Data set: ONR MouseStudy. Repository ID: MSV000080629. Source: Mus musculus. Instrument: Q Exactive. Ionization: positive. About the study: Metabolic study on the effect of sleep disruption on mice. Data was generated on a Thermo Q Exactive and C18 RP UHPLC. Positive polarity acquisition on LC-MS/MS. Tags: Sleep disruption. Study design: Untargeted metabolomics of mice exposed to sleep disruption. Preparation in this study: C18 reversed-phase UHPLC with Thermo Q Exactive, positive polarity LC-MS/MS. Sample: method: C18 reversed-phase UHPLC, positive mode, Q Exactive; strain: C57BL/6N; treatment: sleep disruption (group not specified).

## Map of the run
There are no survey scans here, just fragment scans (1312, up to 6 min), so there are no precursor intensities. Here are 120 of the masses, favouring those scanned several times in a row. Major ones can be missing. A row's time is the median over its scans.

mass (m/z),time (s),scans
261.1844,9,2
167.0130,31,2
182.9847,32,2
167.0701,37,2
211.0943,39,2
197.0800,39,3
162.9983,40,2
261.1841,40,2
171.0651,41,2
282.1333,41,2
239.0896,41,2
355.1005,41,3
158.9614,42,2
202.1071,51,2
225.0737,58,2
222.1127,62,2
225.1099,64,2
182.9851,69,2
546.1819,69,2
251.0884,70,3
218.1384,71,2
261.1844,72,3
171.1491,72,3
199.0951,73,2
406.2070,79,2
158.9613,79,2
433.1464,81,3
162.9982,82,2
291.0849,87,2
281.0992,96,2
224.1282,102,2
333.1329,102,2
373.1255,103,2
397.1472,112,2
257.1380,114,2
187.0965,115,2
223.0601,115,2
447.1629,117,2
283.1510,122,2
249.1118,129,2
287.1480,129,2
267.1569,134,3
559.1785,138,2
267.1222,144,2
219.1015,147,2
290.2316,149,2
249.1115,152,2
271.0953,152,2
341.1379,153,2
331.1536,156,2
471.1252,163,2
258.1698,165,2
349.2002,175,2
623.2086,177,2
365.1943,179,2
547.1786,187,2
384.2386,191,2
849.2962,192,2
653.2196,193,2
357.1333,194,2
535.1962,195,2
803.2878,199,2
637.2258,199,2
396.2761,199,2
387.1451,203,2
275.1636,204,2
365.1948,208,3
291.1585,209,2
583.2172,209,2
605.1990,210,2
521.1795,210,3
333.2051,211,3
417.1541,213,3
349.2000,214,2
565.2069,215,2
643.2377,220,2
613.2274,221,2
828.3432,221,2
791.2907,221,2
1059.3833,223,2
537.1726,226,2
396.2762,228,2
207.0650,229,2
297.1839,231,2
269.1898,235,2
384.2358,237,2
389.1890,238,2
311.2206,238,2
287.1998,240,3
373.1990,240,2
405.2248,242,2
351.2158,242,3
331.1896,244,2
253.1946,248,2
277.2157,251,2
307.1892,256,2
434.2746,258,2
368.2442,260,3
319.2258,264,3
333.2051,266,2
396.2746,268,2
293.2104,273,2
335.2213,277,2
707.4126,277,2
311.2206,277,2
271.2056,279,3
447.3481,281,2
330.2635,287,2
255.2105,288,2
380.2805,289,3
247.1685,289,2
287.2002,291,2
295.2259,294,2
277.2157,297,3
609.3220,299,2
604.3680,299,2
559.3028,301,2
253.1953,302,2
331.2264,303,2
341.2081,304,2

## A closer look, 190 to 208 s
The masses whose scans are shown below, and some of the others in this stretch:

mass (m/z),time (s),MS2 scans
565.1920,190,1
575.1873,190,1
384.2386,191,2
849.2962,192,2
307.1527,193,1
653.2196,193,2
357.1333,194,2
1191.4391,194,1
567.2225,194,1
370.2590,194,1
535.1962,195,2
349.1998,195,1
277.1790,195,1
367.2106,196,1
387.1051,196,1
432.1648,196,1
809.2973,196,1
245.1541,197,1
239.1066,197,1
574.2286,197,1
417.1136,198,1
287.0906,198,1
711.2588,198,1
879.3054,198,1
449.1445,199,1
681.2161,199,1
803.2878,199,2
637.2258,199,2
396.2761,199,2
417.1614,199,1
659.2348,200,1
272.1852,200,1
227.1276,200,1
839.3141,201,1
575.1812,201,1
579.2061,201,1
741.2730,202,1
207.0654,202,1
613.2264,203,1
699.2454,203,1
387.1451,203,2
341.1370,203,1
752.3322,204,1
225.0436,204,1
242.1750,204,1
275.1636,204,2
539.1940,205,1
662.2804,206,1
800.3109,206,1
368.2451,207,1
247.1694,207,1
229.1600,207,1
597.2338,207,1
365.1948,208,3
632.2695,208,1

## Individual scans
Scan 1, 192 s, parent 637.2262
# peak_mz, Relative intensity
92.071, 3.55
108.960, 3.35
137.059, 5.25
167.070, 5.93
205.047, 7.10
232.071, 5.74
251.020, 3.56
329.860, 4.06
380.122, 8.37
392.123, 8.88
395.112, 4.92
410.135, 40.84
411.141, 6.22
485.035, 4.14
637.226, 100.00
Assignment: Tentative composition C32H38NaO12+. Likely class: Furanoid lignans.
Peak formulas, by exact mass:
- 137.059: C8H9O2+
- 167.070: C9H11O3+
- 205.047: C9H10NaO4+
- 232.071: C11H13NaO4+•
- 380.122: C20H21NaO6+•
- 392.123: C21H21NaO6+•
- 637.226: C32H38NaO12+ (precursor)

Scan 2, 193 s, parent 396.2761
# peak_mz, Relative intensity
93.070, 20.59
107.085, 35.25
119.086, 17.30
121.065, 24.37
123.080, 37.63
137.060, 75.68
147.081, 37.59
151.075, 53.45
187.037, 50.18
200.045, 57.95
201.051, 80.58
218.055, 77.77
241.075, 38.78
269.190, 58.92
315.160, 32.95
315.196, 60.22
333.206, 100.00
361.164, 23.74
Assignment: Low-mass fragments fit 121.065 C8H9O+, 119.086 C9H11+, 107.085 C8H11+, 93.070 C7H9+.

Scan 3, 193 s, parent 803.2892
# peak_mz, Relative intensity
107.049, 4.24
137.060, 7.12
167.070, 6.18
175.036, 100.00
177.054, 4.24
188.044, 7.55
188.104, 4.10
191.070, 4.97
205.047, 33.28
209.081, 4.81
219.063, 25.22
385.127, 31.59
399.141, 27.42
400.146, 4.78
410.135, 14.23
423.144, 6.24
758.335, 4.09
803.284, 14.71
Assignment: Ion C41H48NaO15+, likely [M+Na]+ of C41H48O15; structure open.
Candidates for C41H48O15 [M+Na]+, with the chance of each:
- COc1cc(C(O)C(CO)Oc2ccc(C(O)C(CO)Oc3c(OC)cc(C4Oc5c(OC)cc(C=CCO)cc5C4CO)cc3OC)cc2OC)ccc1O (in silico) (21%)
- none of these (79%)
Peak formulas, by exact mass:
- 107.049: C7H7O+
- 137.060: C8H9O2+
- 167.070: C9H11O3+
- 175.036: C8H8NaO3+
- 177.054: C10H9O3+
- 191.070: C11H11O3+
- 205.047: C9H10NaO4+
- 209.081: C11H13O4+
- 219.063: C10H12NaO4+
- 399.141: C20H24NaO7+
- 423.144: C24H23O7+
- 803.284: C41H48NaO15+ (precursor)

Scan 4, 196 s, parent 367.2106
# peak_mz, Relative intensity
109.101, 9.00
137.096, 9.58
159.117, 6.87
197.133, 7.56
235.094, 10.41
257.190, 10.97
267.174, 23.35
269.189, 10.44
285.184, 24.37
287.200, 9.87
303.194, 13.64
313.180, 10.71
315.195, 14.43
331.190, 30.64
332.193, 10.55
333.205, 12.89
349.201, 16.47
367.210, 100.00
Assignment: Ion formula C20H31O6+; adduct and structure open.
Peak formulas, by exact mass:
- 109.101: C8H13+
- 137.096: C9H13O+
- 159.117: C12H15+
- 197.133: C15H17+
- 257.190: C18H25O+
- 267.174: C19H23O+
- 269.189: C19H25O+
- 285.184: C19H25O2+
- 287.200: C19H27O2+ loss of CH4O4
- 303.194: C19H27O3+ loss of CH2O2 + H2O
- 313.180: C20H25O3+ loss of 3 H2O
- 331.190: C20H27O4+ loss of 2 H2O
- 349.201: C20H29O5+ loss of H2O
- 367.210: C20H31O6+ (precursor)

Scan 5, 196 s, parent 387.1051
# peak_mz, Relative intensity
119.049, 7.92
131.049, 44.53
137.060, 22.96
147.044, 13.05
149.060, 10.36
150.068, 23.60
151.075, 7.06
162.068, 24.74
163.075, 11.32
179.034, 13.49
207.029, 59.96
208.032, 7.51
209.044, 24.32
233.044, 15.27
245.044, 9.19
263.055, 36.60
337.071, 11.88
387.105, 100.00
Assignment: Level 3: C20H18O8 | [M+H]+ | Cleomiscosin A or isomer | COc1cc(C2Oc3c(OC)cc4ccc(=O)oc4c3OC2CO)ccc1O.
Peak formulas, by exact mass:
- 119.049: C8H7O+
- 131.049: C9H7O+
- 137.060: C8H9O2+
- 147.044: C9H7O2+
- 149.060: C9H9O2+
- 150.068: C9H10O2+•
- 162.068: C10H10O2+•
- 163.075: C10H11O2+
- 179.034: C9H7O4+
- 207.029: C10H7O5+
- 209.044: C10H9O5+
- 263.055: C13H11O6+
- 337.071: C19H13O6+
- 387.105: C20H19O8+ (precursor)

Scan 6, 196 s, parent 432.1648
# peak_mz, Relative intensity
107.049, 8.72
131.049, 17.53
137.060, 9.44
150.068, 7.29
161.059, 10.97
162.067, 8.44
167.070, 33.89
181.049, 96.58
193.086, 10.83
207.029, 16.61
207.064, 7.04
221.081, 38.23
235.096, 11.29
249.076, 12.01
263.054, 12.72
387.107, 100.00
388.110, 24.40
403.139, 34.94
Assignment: Ion C22H26NO8+, likely [M+NH4]+ of C22H22O8; structure open.
Peak formulas, by exact mass:
- 107.049: C7H7O+
- 131.049: C9H7O+
- 137.060: C8H9O2+
- 161.059: C10H9O2+
- 167.070: C9H11O3+
- 181.049: C9H9O4+
- 193.086: C11H13O3+
- 207.029: C10H7O5+
- 221.081: C12H13O4+
- 235.096: C13H15O4+
- 249.076: C13H13O5+
- 263.054: C13H11O6+
- 387.107: C20H19O8+ loss of C2H7N
- 403.139: C21H23O8+ loss of CH3N

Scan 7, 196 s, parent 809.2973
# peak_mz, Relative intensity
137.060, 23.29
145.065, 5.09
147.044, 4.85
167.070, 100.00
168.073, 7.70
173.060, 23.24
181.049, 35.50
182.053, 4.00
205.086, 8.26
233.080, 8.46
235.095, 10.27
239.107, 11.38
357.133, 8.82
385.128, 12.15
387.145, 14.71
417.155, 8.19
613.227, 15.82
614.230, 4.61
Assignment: Ion C42H49O16+, likely [M+H]+ of C42H48O16; structure open.
Peak formulas, by exact mass:
- 137.060: C8H9O2+
- 145.065: C10H9O+
- 147.044: C9H7O2+
- 167.070: C9H11O3+
- 173.060: C11H9O2+
- 181.049: C9H9O4+
- 205.086: C12H13O3+
- 233.080: C13H13O4+
- 235.095: C13H15O4+
- 239.107: C16H15O2+
- 357.133: C20H21O6+
- 385.128: C21H21O7+
- 387.145: C21H23O7+
- 417.155: C22H25O8+
- 613.227: C32H37O12+

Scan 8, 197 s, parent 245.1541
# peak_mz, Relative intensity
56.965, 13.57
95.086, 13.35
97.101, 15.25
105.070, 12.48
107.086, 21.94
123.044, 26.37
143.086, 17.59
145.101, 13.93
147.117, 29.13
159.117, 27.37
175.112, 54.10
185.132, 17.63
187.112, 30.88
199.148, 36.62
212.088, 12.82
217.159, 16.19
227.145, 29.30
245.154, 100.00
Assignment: Ion formula C16H21O2+; adduct and structure open.
Peak formulas, by exact mass:
- 95.086: C7H11+
- 97.101: C7H13+
- 105.070: C8H9+
- 107.086: C8H11+
- 123.044: C7H7O2+
- 143.086: C11H11+
- 145.101: C11H13+
- 147.117: C11H15+ loss of C5H6O2
- 159.117: C12H15+ loss of C4H6O2
- 175.112: C12H15O+ loss of C4H6O
- 185.132: C14H17+ loss of C2H4O2
- 187.112: C13H15O+ loss of C3H6O
- 199.148: C15H19+ loss of CH2O2
- 217.159: C15H21O+ loss of CO
- 245.154: C16H21O2+ (precursor)

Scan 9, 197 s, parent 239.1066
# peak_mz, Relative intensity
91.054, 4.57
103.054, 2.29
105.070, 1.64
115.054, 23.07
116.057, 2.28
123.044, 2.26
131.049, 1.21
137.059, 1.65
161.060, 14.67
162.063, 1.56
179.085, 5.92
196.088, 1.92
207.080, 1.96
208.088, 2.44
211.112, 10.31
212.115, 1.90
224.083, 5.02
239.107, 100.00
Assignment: Ion formula C16H15O2+; adduct and structure open.
Peak formulas, by exact mass:
- 91.054: C7H7+
- 103.054: C8H7+
- 105.070: C8H9+
- 115.054: C9H7+
- 123.044: C7H7O2+
- 131.049: C9H7O+
- 137.059: C8H9O2+
- 161.060: C10H9O2+ loss of C6H6
- 179.085: C14H11+ loss of C2H4O2
- 207.080: C15H11O+ loss of CH4O
- 208.088: C15H12O+•
- 211.112: C15H15O+ loss of CO
- 224.083: C15H12O2+•
- 239.107: C16H15O2+ (precursor)

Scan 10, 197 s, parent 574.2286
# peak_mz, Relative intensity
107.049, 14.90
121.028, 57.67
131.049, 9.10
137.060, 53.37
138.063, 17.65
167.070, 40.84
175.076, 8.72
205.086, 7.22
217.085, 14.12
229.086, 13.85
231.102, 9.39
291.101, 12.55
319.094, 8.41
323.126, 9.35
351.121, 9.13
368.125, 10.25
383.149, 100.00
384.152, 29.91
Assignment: Ion C29H36NO11+, likely [M+NH4]+ of C29H32O11; structure open.
Candidates for C29H32O11 [M+NH4]+, with the chance of each:
- SP(8-8)S, COc1cc(C(O)C2COC(c3cc(OC)c(O)c(OC)c3)C2COC(=O)c2ccc(O)cc2)cc(OC)c1O (25%)
- none of these (75%)
Peak formulas, by exact mass:
- 107.049: C7H7O+
- 121.028: C7H5O2+
- 131.049: C9H7O+
- 137.060: C8H9O2+
- 167.070: C9H11O3+
- 175.076: C11H11O2+
- 205.086: C12H13O3+
- 217.085: C13H13O3+
- 229.086: C14H13O3+
- 231.102: C14H15O3+
- 291.101: C19H15O3+
- 323.126: C20H19O4+
- 351.121: C21H19O5+
- 368.125: C21H20O6+•
- 383.149: C22H23O6+

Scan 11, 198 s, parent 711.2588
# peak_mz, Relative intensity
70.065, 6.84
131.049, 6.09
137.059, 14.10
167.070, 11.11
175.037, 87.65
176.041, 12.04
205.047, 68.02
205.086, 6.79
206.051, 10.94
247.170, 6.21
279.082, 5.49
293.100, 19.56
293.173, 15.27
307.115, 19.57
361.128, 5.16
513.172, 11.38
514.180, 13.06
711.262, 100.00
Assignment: Ion C35H44NaO14+, likely [M+Na]+ of C35H44O14; structure open.
Peak formulas, by exact mass:
- 131.049: C9H7O+
- 137.059: C8H9O2+
- 167.070: C9H11O3+
- 175.037: C8H8NaO3+
- 205.047: C9H10NaO4+
- 205.086: C12H13O3+
- 247.170: C16H23O2+
- 293.100: C13H18NaO6+
- 293.173: C15H26NaO4+
- 307.115: C14H20NaO6+
- 361.128: C19H21O7+
- 513.172: C25H30NaO10+
- 514.180: C25H31NaO10+•
- 711.262: C35H44NaO14+ (precursor)

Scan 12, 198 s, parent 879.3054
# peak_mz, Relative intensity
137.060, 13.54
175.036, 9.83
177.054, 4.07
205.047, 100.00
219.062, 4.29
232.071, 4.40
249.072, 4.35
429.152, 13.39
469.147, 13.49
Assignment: Tentative composition C43H52NaO18+.
Peak formulas, by exact mass:
- 137.060: C8H9O2+
- 175.036: C8H8NaO3+
- 177.054: C10H9O3+
- 205.047: C9H10NaO4+
- 219.062: C10H12NaO4+
- 249.072: C11H14NaO5+
- 429.152: C21H26NaO8+
- 469.147: C23H26NaO9+

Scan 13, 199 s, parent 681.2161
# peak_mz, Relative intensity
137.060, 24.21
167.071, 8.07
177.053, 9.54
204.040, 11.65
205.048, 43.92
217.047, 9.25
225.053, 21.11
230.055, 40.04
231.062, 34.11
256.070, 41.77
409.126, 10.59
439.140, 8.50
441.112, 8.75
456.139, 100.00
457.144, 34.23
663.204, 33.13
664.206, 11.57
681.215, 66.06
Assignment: Ion C33H38NaO14+, likely [M+Na]+ of C33H38O14; structure open.
Peak formulas, by exact mass:
- 137.060: C8H9O2+
- 167.071: C9H11O3+
- 204.040: C9H9NaO4+•
- 205.048: C9H10NaO4+
- 217.047: C10H10NaO4+
- 225.053: C12H10NaO3+
- 230.055: C11H11NaO4+•
- 231.062: C11H12NaO4+
- 256.070: C13H13NaO4+•
- 409.126: C21H22NaO7+
- 663.204: C33H36NaO13+ loss of H2O
- 681.215: C33H38NaO14+ (precursor)

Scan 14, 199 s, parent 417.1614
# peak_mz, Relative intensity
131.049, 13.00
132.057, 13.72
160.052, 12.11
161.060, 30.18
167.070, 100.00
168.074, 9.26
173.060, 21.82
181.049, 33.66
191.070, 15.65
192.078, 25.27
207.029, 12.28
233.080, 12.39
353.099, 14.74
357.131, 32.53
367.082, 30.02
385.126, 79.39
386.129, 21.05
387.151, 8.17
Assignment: Tentative formulas, best first: C16H25N4O9+ 0.16.

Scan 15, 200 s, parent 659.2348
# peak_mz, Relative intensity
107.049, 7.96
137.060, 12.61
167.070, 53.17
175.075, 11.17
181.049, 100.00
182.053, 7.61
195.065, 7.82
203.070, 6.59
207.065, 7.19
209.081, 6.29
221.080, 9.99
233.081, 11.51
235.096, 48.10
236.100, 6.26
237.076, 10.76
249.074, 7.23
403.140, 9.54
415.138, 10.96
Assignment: Comes out with scan 13, and together they fit one molecule, C33H38O14, as [M+Na]+ there and [M+H]+ here. The ion is then C33H39O14+.
Peak formulas, by exact mass:
- 107.049: C7H7O+
- 137.060: C8H9O2+
- 167.070: C9H11O3+
- 175.075: C11H11O2+
- 181.049: C9H9O4+
- 195.065: C10H11O4+
- 203.070: C12H11O3+
- 207.065: C11H11O4+
- 209.081: C11H13O4+
- 221.080: C12H13O4+
- 233.081: C13H13O4+
- 235.096: C13H15O4+
- 237.076: C12H13O5+
- 403.140: C21H23O8+
- 415.138: C22H23O8+

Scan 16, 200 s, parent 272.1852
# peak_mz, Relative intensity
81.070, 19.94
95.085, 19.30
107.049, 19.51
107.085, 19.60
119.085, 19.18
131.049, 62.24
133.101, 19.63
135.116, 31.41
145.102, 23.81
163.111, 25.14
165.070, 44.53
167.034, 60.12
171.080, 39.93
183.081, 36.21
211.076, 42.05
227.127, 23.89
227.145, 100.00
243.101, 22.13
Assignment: Ion formula C14H26NO4+; adduct and structure open. A better scan would help confirm this.
Peak formulas, by exact mass:
- 81.070: C6H9+
- 95.085: C7H11+
- 107.049: C7H7O+
- 107.085: C8H11+
- 119.085: C9H11+
- 131.049: C9H7O+
- 133.101: C10H13+
- 135.116: C10H15+
- 145.102: C11H13+
- 163.111: C11H15O+
- 227.127: C12H19O4+ loss of C2H7N

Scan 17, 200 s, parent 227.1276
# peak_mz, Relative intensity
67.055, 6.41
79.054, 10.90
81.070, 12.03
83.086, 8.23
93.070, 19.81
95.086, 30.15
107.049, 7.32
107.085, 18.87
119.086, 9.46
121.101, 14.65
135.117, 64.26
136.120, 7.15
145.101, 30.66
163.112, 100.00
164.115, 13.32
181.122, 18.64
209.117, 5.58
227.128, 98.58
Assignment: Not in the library, but it fragments like Dodecanedioic acid (O=C(O)CCCCCCCCCCC(=O)O) offset by -4.0313 = -H4. So [M+H]+ of C12H18O4. The scaffold is a hypothesis.
Peak formulas, by exact mass:
- 67.055: C5H7+
- 79.054: C6H7+
- 81.070: C6H9+
- 83.086: C6H11+
- 93.070: C7H9+
- 95.086: C7H11+
- 107.049: C7H7O+
- 107.085: C8H11+
- 119.086: C9H11+
- 121.101: C9H13+
- 135.117: C10H15+ loss of C2H4O4
- 145.101: C11H13+
- 163.112: C11H15O+ loss of CH2O2 + H2O
- 181.122: C11H17O2+ loss of CH2O2
- 209.117: C12H17O3+ loss of H2O
- 227.128: C12H19O4+ (precursor)

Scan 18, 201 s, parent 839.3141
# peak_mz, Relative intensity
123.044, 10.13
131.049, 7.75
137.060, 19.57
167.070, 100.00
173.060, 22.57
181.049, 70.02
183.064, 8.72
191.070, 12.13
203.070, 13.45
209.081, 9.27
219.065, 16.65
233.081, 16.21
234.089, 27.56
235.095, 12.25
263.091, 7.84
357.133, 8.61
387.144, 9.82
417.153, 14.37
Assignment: Ion formula C43H51O17+; adduct and structure open.
Peak formulas, by exact mass:
- 123.044: C7H7O2+
- 131.049: C9H7O+
- 137.060: C8H9O2+
- 167.070: C9H11O3+
- 173.060: C11H9O2+
- 181.049: C9H9O4+
- 183.064: C9H11O4+
- 191.070: C11H11O3+
- 203.070: C12H11O3+
- 209.081: C11H13O4+
- 219.065: C12H11O4+
- 233.081: C13H13O4+
- 234.089: C13H14O4+•
- 235.095: C13H15O4+
- 263.091: C14H15O5+
- 357.133: C20H21O6+
- 387.144: C21H23O7+
- 417.153: C22H25O8+

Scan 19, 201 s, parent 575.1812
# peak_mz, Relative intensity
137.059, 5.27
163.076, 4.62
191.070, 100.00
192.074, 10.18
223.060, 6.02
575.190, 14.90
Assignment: Tentative formulas, best first: C34H27N2O7+ 0.10.

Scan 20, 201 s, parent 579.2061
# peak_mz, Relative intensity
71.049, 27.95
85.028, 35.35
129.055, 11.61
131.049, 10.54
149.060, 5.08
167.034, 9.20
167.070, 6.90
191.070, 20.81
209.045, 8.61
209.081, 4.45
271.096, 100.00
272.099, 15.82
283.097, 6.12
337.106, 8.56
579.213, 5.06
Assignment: Ion C28H35O13+, likely [M+H]+ of C28H34O13; structure open. Likely class: Flavonoids.
Peak formulas, by exact mass:
- 71.049: C4H7O+
- 85.028: C4H5O2+
- 129.055: C6H9O3+
- 131.049: C9H7O+
- 149.060: C9H9O2+
- 167.034: C8H7O4+
- 167.070: C9H11O3+
- 191.070: C11H11O3+
- 209.045: C10H9O5+
- 209.081: C11H13O4+
- 271.096: C16H15O4+
- 283.097: C17H15O4+
- 337.106: C20H17O5+
- 579.213: C28H35O13+ (precursor)

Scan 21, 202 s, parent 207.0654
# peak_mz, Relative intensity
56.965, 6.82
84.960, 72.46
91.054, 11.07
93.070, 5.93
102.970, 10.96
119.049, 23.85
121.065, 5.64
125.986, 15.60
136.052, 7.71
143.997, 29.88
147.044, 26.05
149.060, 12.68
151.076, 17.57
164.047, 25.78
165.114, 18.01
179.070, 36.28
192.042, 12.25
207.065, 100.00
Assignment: Tentative composition C11H11O4+.
Peak formulas, by exact mass:
- 91.054: C7H7+
- 93.070: C7H9+
- 119.049: C8H7O+ loss of C3H4O3
- 121.065: C8H9O+ loss of C3H2O3
- 136.052: C8H8O2+•
- 147.044: C9H7O2+ loss of C2H4O2
- 149.060: C9H9O2+ loss of C2H2O2
- 151.076: C9H11O2+ loss of C2O2
- 164.047: C9H8O3+•
- 179.070: C10H11O3+ loss of CO
- 192.042: C10H8O4+•
- 207.065: C11H11O4+ (precursor)

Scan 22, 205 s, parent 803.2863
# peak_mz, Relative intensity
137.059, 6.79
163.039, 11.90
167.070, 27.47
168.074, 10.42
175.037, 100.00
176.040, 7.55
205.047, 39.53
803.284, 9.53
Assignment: Ion C41H48NaO15+, likely [M+Na]+ of C41H48O15; structure open. A better scan would help confirm this.
Candidates for C41H48O15 [M+Na]+, with the chance of each:
- COc1cc(C(O)C(CO)Oc2ccc(C(O)C(CO)Oc3c(OC)cc(C4Oc5c(OC)cc(C=CCO)cc5C4CO)cc3OC)cc2OC)ccc1O (in silico) (17%)
- none of these (83%)
Peak formulas, by exact mass:
- 137.059: C8H9O2+
- 163.039: C9H7O3+
- 167.070: C9H11O3+
- 175.037: C8H8NaO3+
- 205.047: C9H10NaO4+
- 803.284: C41H48NaO15+ (precursor)

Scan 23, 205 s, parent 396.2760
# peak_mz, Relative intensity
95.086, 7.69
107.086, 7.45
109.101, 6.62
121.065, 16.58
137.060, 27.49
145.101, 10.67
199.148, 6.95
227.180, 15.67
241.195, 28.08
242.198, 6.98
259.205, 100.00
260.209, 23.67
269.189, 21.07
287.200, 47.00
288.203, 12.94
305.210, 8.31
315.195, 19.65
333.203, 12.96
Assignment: Tentative formulas, best first: C22H38NO5+ 0.09. Low-mass fragments fit 145.101 C11H13+, 109.101 C8H13+, 107.086 C8H11+, 95.086 C7H11+.

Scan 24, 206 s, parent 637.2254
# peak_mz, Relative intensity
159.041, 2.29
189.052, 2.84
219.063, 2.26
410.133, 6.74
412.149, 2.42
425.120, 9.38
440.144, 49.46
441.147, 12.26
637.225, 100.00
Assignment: Tentatively COc1ccc(C(O)C(CO)Oc2c(OC)cc(C3OCC4C(c5cc(OC)c(O)c(OC)c5)OCC34)cc2OC)cc1O or a related isomer (C32H38O12, [M+Na]+).
Peak formulas, by exact mass:
- 159.041: C8H8NaO2+
- 189.052: C9H10NaO3+
- 219.063: C10H12NaO4+
- 410.133: C21H23NaO7+•
- 425.120: C21H22NaO8+
- 440.144: C22H25NaO8+•
- 637.225: C32H38NaO12+ (precursor)

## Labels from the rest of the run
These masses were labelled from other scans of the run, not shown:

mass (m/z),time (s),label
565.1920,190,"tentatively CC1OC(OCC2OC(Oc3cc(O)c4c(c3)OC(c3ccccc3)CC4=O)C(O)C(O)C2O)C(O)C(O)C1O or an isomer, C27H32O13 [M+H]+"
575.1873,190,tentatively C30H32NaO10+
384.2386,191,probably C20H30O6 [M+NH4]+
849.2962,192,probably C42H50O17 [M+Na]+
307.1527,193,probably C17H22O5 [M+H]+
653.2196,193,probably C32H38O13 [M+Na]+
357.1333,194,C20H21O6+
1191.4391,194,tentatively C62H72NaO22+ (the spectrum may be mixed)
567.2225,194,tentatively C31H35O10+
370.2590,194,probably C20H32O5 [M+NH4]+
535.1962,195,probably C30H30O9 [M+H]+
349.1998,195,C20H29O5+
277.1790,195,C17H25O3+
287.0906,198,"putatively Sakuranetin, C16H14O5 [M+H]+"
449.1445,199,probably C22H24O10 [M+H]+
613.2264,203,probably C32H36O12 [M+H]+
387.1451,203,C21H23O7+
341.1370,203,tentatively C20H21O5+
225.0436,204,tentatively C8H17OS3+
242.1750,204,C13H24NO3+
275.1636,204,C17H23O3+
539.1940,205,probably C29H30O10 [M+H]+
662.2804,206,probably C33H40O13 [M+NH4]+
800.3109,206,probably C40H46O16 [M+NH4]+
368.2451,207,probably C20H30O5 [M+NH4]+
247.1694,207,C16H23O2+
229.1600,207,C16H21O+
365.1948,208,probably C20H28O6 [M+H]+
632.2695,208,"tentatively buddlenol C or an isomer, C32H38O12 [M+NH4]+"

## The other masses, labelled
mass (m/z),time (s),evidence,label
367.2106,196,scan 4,C20H31O6+
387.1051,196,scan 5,"tentatively Cleomiscosin A or an isomer, C20H18O8 [M+H]+"
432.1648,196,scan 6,probably C22H22O8 [M+NH4]+
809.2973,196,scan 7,probably C42H48O16 [M+H]+
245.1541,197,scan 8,C16H21O2+
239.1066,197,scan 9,C16H15O2+
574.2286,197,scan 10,probably C29H32O11 [M+NH4]+
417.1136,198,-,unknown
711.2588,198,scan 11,probably C35H44O14 [M+Na]+
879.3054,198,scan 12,tentatively C43H52NaO18+
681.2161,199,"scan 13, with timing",probably [M+Na]+ of the molecule that gives 659.2348 (C33H38O14)
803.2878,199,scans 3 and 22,probably C41H48O15 [M+Na]+
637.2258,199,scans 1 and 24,"tentatively COc1ccc(C(O)C(CO)Oc2c(OC)cc(C3OCC4C(c5cc(OC)c(O)c(OC)c5)OCC34)cc2OC)cc1O or an isomer, C32H38O12 [M+Na]+"
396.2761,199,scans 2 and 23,unknown
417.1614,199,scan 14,unknown
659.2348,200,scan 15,probably C33H38O14 [M+H]+
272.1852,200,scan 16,probably C14H26NO4+
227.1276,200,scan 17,probably C12H18O4 [M+H]+
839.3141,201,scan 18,C43H51O17+
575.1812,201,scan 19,unknown
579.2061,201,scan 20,probably C28H34O13 [M+H]+
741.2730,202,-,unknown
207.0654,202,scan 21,tentatively C11H11O4+
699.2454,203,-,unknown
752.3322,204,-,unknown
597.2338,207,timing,probably [M+H-H2O]+ of the molecule that gives 632.2695 (tentatively buddlenol C or an isomer)

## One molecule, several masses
- At 200 s, 2 masses probably come from one molecule, C33H38O14: 659.2348 [M+H]+ and 681.2161 [M+Na]+.
- At 208 s, 2 masses probably come from one molecule, tentatively buddlenol C or an isomer (C32H38O12): 632.2695 [M+NH4]+ and 597.2338 [M+H-H2O]+.